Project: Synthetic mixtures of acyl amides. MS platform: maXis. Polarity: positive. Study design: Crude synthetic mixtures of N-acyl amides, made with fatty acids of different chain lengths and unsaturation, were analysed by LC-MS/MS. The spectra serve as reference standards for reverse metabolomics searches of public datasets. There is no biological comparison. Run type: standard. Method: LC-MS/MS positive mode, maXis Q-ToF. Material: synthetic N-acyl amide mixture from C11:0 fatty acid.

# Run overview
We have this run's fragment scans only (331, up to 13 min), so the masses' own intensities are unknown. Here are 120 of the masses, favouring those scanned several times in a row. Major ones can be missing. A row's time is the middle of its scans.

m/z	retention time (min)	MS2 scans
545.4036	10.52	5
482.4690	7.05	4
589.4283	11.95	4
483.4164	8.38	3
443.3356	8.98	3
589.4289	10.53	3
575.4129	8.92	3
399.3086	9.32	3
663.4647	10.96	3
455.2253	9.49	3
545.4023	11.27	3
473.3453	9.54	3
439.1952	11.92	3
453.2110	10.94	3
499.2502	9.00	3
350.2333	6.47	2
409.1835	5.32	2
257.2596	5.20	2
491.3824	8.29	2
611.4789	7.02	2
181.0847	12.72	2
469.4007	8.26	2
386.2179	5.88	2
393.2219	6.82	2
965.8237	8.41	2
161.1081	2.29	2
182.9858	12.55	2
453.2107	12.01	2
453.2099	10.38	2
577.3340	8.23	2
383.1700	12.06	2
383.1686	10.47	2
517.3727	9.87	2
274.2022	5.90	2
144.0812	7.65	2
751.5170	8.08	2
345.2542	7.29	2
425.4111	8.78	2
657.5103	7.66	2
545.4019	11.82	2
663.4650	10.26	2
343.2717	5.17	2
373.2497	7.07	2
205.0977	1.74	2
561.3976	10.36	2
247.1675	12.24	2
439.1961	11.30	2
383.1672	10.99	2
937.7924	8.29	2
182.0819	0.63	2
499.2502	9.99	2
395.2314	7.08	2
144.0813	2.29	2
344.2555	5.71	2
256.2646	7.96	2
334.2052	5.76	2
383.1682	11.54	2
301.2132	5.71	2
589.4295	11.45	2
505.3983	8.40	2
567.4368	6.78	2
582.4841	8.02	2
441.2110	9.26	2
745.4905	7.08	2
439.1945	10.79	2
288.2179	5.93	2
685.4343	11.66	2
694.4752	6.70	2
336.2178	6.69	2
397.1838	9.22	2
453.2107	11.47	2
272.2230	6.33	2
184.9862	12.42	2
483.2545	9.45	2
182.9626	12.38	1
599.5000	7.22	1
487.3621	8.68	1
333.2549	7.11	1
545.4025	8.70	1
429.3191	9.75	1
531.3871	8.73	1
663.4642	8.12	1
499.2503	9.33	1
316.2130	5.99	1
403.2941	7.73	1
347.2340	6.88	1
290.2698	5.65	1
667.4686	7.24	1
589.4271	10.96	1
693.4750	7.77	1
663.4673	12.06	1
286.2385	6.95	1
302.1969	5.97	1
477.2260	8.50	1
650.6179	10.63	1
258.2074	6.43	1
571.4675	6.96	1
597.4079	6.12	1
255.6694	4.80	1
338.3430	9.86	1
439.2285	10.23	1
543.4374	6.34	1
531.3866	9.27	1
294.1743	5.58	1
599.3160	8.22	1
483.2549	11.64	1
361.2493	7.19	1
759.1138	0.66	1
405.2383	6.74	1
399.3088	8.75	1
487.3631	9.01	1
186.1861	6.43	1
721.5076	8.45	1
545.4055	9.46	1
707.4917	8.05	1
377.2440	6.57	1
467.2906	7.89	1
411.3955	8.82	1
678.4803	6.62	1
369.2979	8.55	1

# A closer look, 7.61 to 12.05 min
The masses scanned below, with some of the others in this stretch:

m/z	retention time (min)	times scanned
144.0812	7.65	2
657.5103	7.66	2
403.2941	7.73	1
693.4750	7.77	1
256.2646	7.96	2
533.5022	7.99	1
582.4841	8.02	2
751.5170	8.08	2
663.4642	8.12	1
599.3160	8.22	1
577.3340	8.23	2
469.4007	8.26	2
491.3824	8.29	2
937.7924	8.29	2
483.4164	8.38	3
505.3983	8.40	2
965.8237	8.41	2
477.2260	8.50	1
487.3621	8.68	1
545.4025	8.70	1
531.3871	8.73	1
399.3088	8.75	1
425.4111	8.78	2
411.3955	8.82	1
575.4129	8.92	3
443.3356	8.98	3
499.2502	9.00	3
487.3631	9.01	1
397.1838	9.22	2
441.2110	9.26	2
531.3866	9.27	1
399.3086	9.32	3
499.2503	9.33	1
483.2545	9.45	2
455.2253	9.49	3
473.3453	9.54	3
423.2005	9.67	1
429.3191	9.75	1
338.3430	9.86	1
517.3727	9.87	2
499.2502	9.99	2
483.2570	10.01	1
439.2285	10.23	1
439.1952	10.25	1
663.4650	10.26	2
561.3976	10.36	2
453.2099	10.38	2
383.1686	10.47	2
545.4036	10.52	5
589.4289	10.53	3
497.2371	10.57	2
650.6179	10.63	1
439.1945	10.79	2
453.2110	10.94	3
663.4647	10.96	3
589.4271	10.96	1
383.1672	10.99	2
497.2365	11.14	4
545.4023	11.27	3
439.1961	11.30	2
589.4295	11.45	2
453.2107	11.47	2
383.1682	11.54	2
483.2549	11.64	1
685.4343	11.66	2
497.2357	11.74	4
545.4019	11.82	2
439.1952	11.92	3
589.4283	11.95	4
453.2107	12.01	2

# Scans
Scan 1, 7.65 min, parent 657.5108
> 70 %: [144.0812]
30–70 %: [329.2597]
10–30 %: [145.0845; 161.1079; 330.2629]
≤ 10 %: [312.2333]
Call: Fragments with one fitting formula: 161.1079 C10H13N2+, 144.0812 C10H10N+. No confident formula. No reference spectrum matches.

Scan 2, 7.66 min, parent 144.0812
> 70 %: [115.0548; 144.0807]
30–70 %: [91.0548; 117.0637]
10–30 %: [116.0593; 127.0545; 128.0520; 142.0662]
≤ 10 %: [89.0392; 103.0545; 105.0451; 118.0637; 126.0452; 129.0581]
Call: Composition C10H10N+; not identified further. (p = 1.00). Class: Indoles and derivatives.
Peak formulas, by exact mass: 144.0807 C10H10N+ precursor; 127.0545 C10H7+ loss of NH3; 115.0548 C9H7+ loss of CH3N; 103.0545 C8H7+ loss of C2H3N; 91.0548 C7H7+ loss of C3H3N; 89.0392 C7H5+ loss of C3H5N

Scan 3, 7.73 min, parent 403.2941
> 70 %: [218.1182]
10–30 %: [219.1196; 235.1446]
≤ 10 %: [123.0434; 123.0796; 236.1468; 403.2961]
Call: Best ion formula, uncertain: C22H40N2NaO3+. Another ion of the same compound would help confirm this. (p = 0.57).
Peak formulas, by exact mass: 403.2961 C22H40N2NaO3+ precursor; 235.1446 C13H19N2O2+; 218.1182 C13H16NO2+

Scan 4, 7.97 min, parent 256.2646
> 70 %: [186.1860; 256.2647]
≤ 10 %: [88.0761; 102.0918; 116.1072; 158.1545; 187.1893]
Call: Likely formula C16H33NO ([M+H]+, ion C16H34NO+). (p = 1.00). Class: Fatty Acyls.
Peak formulas, by exact mass: 256.2647 C16H34NO+ precursor; 186.1860 C11H24NO+ loss of C5H10; 158.1545 C9H20NO+ loss of C7H14; 116.1072 C6H14NO+; 102.0918 C5H12NO+; 88.0761 C4H10NO+
Candidates for C16H33NO [M+H]+, with the chance of each: amylamine-C11:0, CCCCCCCCCCC(=O)NCCCCC, p=0.12; N-(3-methylbutyl)undecanamide, CCCCCCCCCCC(=O)NCCC(C)C, p=0.07; something else, p=0.81

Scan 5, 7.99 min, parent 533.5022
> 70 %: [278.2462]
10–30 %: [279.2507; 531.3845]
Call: Appears at about the same time as scan 4, and the two masses fit one molecule, C16H33NO, as [M+H]+ there and [2M+Na]+ here. The ion is then C32H66N2NaO2+.
Peak formulas, by exact mass: 278.2462 C16H33NNaO+

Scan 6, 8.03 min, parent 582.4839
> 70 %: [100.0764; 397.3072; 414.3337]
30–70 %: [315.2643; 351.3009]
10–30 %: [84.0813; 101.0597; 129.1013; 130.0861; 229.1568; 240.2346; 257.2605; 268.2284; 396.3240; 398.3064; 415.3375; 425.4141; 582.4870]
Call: Fragments with one fitting formula: 101.0597 C5H9O2+, 100.0764 C5H10NO+, 84.0813 C5H10N+. Often a marker: 84.0813 (lysine or pipecolate immonium); isomers are possible. No confident formula. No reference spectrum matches.

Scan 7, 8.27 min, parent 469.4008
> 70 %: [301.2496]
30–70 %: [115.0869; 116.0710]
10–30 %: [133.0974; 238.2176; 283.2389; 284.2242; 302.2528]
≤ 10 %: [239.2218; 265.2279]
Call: Best ion formula, uncertain: C27H53N2O4+. (p = 0.65). Class: Carboxylic acids and derivatives. This scan alone may not settle the call.
Peak formulas, by exact mass: 301.2496 C16H33N2O3+; 283.2389 C16H31N2O2+; 265.2279 C16H29N2O+; 238.2176 C15H28NO+; 133.0974 C5H13N2O2+; 116.0710 C5H10NO2+; 115.0869 C5H11N2O+
Candidates for C27H52N2O4 [M+H]+, with the chance of each: methyl (2S)-2,6-bis(decanoylamino)hexanoate, CCCCCCCCCC(=O)NCCCCC(NC(=O)CCCCCCCCC)C(=O)OC, p=0.22; something else, p=0.78

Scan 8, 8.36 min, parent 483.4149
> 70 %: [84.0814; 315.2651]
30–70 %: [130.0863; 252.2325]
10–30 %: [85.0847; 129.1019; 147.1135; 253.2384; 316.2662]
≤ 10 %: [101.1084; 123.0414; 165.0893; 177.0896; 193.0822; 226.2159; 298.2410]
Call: Likely formula C28H54N2O4 ([M+H]+, ion C28H55N2O4+). (p = 0.97). Class: Carboxylic acids and derivatives.
Peak formulas, by exact mass: 315.2651 C17H35N2O3+; 252.2325 C16H30NO+; 147.1135 C6H15N2O2+; 130.0863 C6H12NO2+; 129.1019 C6H13N2O+; 101.1084 C5H13N2+; 84.0814 C5H10N+
Candidates for C28H54N2O4 [M+H]+, with the chance of each: CCCCCCCCCCC(=O)NCCCCC(NC(=O)CCCCCCCCCC)C(=O)O (in silico), p=0.17; something else, p=0.83

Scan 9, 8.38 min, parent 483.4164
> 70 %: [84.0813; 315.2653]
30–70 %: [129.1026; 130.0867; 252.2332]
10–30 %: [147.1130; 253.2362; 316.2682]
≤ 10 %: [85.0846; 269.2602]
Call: Composition C28H55N2O4+; not identified further. (p = 0.97). Class: Carboxylic acids and derivatives.
Peak formulas, by exact mass: 315.2653 C17H35N2O3+; 269.2602 C16H33N2O+; 252.2332 C16H30NO+; 147.1130 C6H15N2O2+; 130.0867 C6H12NO2+; 129.1026 C6H13N2O+; 84.0813 C5H10N+

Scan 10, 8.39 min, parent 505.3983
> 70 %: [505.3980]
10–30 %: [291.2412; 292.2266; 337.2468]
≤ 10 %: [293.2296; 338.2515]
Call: Comes out with scan 8, and the two masses fit one molecule, C28H54N2O4, as [M+H]+ there and [M+Na]+ here. The ion is then C28H54N2NaO4+.
Peak formulas, by exact mass: 505.3980 C28H54N2NaO4+ precursor; 337.2468 C17H34N2NaO3+; 291.2412 C16H32N2NaO+

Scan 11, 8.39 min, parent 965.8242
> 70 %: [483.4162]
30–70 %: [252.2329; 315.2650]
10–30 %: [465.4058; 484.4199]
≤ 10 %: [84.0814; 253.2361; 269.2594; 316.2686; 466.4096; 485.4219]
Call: Elutes with scan 8, and together they fit one molecule, C28H54N2O4, as [M+H]+ there and [2M+H]+ here. So this ion is probably C56H109N4O8+.
Peak formulas, by exact mass: 483.4162 C28H55N2O4+; 465.4058 C28H53N2O3+; 315.2650 C17H35N2O3+; 269.2594 C16H33N2O+; 252.2329 C16H30NO+; 84.0814 C5H10N+

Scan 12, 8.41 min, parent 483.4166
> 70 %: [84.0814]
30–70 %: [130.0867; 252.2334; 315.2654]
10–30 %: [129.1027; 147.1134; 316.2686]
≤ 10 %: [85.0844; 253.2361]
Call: Composition C28H55N2O4+; not identified further. (p = 0.97). Class: Carboxylic acids and derivatives.
Peak formulas, by exact mass: 315.2654 C17H35N2O3+; 252.2334 C16H30NO+; 147.1134 C6H15N2O2+; 130.0867 C6H12NO2+; 129.1027 C6H13N2O+; 84.0814 C5H10N+

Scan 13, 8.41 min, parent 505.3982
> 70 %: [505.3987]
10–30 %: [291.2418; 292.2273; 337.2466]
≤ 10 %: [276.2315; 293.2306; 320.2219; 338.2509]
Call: Appears at about the same time as scan 8, and together they fit one molecule, C28H54N2O4, as [M+H]+ there and [M+Na]+ here. So this ion is probably C28H54N2NaO4+.
Peak formulas, by exact mass: 505.3987 C28H54N2NaO4+ precursor; 337.2466 C17H34N2NaO3+; 292.2273 C18H30NO2+; 291.2418 C16H32N2NaO+; 276.2315 C16H31NNaO+

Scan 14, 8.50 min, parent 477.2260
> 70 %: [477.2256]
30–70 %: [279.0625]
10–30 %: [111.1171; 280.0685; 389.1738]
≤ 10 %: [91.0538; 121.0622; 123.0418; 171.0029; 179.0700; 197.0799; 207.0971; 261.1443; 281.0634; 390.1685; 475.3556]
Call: Composition C27H34NaO6+; not identified further.

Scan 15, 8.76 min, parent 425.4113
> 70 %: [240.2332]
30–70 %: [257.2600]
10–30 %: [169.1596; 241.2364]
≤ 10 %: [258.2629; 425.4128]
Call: [M+H]+ of C26H52N2O2; a weak lead is N-[4-(undecanoylamino)butyl]undecanamide, CCCCCCCCCCC(=O)NCCCCNC(=O)CCCCCCCCCC or something close to it. (p = 0.65). Class: Fatty Acyls.
Peak formulas, by exact mass: 425.4128 C26H53N2O2+ precursor; 257.2600 C15H33N2O+; 240.2332 C15H30NO+; 169.1596 C11H21O+

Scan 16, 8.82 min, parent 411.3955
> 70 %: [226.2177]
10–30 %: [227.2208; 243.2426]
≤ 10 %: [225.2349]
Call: Likely formula C25H50N2O2 ([M+H]+, ion C25H51N2O2+). (p = 0.76).
Peak formulas, by exact mass: 226.2177 C14H28NO+

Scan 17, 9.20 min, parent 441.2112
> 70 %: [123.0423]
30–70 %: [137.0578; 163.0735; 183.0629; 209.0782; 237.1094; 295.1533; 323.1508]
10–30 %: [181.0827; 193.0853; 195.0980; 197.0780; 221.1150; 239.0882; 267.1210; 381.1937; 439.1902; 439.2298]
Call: Losses from the precursor: C6H10O4 to 295.1533. No confident formula. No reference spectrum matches.

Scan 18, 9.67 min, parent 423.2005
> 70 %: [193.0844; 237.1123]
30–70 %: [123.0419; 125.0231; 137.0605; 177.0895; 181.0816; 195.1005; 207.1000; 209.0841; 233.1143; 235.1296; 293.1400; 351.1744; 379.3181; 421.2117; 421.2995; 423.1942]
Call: Best ion formula, uncertain: C20H32NaO8+. (p = 0.56).
Peak formulas, by exact mass: 293.1400 C16H21O5+; 237.1123 C13H17O4+; 207.1000 C10H16NaO3+; 195.1005 C9H16NaO3+; 193.0844 C9H14NaO3+; 177.0895 C9H14NaO2+; 137.0605 C8H9O2+; 125.0231 C6H5O3+

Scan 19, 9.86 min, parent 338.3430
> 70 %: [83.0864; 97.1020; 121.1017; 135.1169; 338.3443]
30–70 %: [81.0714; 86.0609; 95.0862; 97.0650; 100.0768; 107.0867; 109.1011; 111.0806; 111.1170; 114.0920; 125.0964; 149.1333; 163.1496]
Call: Likely formula C22H43NO ([M+H]+, ion C22H44NO+). (p = 0.97). Class: Fatty Acyls.
Peak formulas, by exact mass: 338.3443 C22H44NO+ precursor; 163.1496 C12H19+; 149.1333 C11H17+; 135.1169 C10H15+; 125.0964 C8H13O+; 121.1017 C9H13+; 114.0920 C6H12NO+; 111.1170 C8H15+; 111.0806 C7H11O+; 109.1011 C8H13+; 107.0867 C8H11+; 100.0768 C5H10NO+; 97.1020 C7H13+; 97.0650 C6H9O+; 95.0862 C7H11+; 86.0609 C4H8NO+; 83.0864 C6H11+

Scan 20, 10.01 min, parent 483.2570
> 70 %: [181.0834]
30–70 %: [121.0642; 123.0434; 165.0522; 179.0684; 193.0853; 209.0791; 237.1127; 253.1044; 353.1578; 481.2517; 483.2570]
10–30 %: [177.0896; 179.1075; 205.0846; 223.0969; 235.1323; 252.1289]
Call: No confident formula. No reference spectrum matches.

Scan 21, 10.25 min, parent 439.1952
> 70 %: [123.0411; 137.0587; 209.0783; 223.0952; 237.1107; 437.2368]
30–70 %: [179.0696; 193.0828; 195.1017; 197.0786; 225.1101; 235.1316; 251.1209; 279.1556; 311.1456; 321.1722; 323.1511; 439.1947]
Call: No confident formula. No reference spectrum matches.

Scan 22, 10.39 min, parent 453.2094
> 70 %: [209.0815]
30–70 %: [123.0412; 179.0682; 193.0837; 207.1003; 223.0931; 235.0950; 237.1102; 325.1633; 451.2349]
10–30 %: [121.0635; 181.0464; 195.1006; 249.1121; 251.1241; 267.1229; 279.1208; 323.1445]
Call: Best ion formula, uncertain: C21H34NaO9+. This scan alone may not settle the call. (p = 0.65).
Peak formulas, by exact mass: 325.1633 C15H26NaO6+; 279.1208 C13H20NaO5+; 267.1229 C14H19O5+; 249.1121 C14H17O4+; 237.1102 C11H18NaO4+; 235.0950 C11H16NaO4+; 207.1003 C10H16NaO3+; 195.1006 C9H16NaO3+; 193.0837 C9H14NaO3+; 179.0682 C8H12NaO3+; 121.0635 C6H10NaO+

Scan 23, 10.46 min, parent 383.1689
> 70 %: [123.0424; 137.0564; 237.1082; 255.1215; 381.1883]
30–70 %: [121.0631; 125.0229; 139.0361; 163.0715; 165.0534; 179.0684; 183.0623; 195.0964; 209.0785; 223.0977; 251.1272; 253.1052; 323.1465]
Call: Best ion formula, uncertain: C17H28NaO8+. (p = 0.65).
Peak formulas, by exact mass: 323.1465 C15H24NaO6+ loss of C2H4O2; 255.1215 C11H20NaO5+; 253.1052 C11H18NaO5+; 223.0977 C12H15O4+; 179.0684 C8H12NaO3+; 165.0534 C7H10NaO3+; 139.0361 C5H8NaO3+; 125.0229 C6H5O3+; 121.0631 C6H10NaO+

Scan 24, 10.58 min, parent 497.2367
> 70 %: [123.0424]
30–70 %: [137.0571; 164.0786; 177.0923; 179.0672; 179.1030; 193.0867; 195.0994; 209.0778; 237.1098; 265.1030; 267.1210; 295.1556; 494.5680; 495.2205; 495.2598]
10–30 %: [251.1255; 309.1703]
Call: Best ion formula, uncertain: C23H38NaO10+.

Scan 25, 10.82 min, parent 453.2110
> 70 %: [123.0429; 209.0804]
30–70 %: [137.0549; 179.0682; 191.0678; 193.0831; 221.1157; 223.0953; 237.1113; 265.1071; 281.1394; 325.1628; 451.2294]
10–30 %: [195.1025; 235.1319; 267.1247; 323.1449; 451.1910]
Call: Likely formula C21H34O9 ([M+Na]+, ion C21H34NaO9+). (p = 0.73).
Peak formulas, by exact mass: 325.1628 C15H26NaO6+; 281.1394 C15H21O5+; 265.1071 C14H17O5+; 237.1113 C11H18NaO4+; 235.1319 C12H20NaO3+; 223.0953 C10H16NaO4+; 221.1157 C11H18NaO3+; 195.1025 C11H15O3+; 193.0831 C9H14NaO3+; 191.0678 C9H12NaO3+; 179.0682 C8H12NaO3+

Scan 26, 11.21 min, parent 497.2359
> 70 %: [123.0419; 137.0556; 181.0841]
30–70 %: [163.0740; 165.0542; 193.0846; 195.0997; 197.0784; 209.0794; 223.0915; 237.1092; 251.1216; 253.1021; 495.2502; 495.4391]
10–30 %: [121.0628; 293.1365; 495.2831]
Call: Best ion formula, uncertain: C23H38NaO10+.

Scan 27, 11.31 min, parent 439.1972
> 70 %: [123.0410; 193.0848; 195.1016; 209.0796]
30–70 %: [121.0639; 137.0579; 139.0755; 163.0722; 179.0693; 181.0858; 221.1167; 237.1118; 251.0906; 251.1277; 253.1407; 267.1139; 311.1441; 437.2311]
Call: No confident formula. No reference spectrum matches.

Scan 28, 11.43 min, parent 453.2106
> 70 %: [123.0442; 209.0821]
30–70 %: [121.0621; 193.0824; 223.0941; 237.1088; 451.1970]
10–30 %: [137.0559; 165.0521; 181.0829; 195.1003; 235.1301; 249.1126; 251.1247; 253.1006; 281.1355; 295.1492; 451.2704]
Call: Likely formula C21H34O9 ([M+Na]+, ion C21H34NaO9+). (p = 0.72).
Peak formulas, by exact mass: 249.1126 C14H17O4+; 223.0941 C10H16NaO4+; 195.1003 C9H16NaO3+; 165.0521 C7H10NaO3+; 121.0621 C6H10NaO+

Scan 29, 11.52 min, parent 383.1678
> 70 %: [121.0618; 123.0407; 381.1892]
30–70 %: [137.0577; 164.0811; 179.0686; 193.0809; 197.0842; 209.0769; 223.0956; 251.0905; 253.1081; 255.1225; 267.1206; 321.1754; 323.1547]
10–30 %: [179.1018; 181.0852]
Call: Best ion formula, uncertain: C17H28NaO8+. This scan alone may not settle the call.

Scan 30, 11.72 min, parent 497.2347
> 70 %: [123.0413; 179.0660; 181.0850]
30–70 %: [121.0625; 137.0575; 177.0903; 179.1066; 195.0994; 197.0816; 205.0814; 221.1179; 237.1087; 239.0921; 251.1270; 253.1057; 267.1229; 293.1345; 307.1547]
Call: Best ion formula, uncertain: C23H38NaO10+. (p = 0.65).
Peak formulas, by exact mass: 307.1547 C17H23O5+; 267.1229 C14H19O5+; 253.1057 C11H18NaO5+; 251.1270 C12H20NaO4+; 239.0921 C12H15O5+; 221.1179 C13H17O3+; 197.0816 C10H13O4+; 195.0994 C9H16NaO3+; 181.0850 C8H14NaO3+; 179.1066 C11H15O2+; 137.0575 C6H10NaO2+; 121.0625 C6H10NaO+

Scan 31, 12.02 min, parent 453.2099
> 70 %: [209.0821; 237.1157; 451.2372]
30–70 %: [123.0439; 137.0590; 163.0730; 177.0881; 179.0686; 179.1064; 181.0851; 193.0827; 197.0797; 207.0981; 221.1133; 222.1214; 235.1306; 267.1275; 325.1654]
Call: Best ion formula, uncertain: C21H34NaO9+. This scan alone may not settle the call.

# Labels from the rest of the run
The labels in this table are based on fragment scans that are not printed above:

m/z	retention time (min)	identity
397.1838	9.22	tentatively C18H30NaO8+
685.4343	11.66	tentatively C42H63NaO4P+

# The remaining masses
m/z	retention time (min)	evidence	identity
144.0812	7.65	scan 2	C10H10N+
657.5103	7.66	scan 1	not assigned
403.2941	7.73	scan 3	tentatively C22H40N2NaO3+
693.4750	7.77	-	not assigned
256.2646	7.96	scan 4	probably C16H33NO [M+H]+
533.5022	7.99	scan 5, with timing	probably [2M+Na]+ of the molecule that gives 256.2646 (C16H33NO)
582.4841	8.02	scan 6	not assigned
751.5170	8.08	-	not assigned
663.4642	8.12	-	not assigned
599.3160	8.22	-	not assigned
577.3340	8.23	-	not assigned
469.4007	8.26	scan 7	tentatively C27H53N2O4+
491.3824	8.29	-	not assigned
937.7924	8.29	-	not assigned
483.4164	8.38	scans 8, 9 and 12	probably C28H54N2O4 [M+H]+
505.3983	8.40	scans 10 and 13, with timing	probably [M+Na]+ of the molecule that gives 483.4164 (C28H54N2O4)
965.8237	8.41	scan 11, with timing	probably [2M+H]+ of the molecule that gives 483.4164 (C28H54N2O4)
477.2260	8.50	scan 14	probably C27H34NaO6+
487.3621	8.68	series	probably an ethoxylated polymer, one of a series with steps of C2H4O
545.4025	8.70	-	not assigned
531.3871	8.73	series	probably an ethoxylated polymer, one of a series with steps of C2H4O
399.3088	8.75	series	probably an ethoxylated polymer, one of a series with steps of C2H4O
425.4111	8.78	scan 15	tentatively N-[4-(undecanoylamino)butyl]undecanamide or an isomer, C26H52N2O2 [M+H]+
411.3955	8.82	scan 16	probably C25H50N2O2 [M+H]+
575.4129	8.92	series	probably an ethoxylated polymer, one of a series with steps of C2H4O
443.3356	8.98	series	probably an ethoxylated polymer, one of a series with steps of C2H4O
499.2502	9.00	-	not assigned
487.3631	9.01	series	probably an ethoxylated polymer, one of a series with steps of C2H4O
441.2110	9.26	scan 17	not assigned
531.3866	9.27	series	probably an ethoxylated polymer, one of a series with steps of C2H4O
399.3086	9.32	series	probably an ethoxylated polymer, one of a series with steps of C2H4O
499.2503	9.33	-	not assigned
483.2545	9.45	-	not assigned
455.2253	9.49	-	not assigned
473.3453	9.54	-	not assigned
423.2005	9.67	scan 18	tentatively C20H32NaO8+
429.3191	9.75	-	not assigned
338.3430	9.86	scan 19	probably C22H43NO [M+H]+
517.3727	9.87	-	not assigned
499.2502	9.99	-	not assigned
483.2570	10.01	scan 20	not assigned
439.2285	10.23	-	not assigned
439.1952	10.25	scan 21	not assigned
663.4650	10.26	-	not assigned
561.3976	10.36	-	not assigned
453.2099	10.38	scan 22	tentatively C21H34NaO9+
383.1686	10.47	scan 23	tentatively C17H28NaO8+
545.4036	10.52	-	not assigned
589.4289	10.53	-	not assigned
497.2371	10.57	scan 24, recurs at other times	tentatively C23H38NaO10+ (perhaps background, or a peak's tail)
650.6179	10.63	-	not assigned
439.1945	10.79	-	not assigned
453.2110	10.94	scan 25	probably C21H34O9 [M+Na]+
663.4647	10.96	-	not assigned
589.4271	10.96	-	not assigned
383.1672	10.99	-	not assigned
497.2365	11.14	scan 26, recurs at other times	tentatively C23H38NaO10+ (perhaps background, or a peak's tail)
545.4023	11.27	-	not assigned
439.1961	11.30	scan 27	not assigned
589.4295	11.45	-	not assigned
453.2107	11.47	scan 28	probably C21H34O9 [M+Na]+
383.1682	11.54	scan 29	tentatively C17H28NaO8+
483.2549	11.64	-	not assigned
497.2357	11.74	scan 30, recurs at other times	tentatively C23H38NaO10+ (perhaps background, or a peak's tail)
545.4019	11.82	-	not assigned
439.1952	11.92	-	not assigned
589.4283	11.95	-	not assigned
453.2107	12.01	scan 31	tentatively C21H34NaO9+

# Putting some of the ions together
- At 7.96 min, 2 masses probably come from one molecule, C16H33NO: 256.2646 [M+H]+ and 533.5022 [2M+Na]+.
- At 8.38 min, 3 masses probably come from one molecule, C28H54N2O4: 483.4164 [M+H]+, 505.3983 [M+Na]+ and 965.8237 [2M+H]+.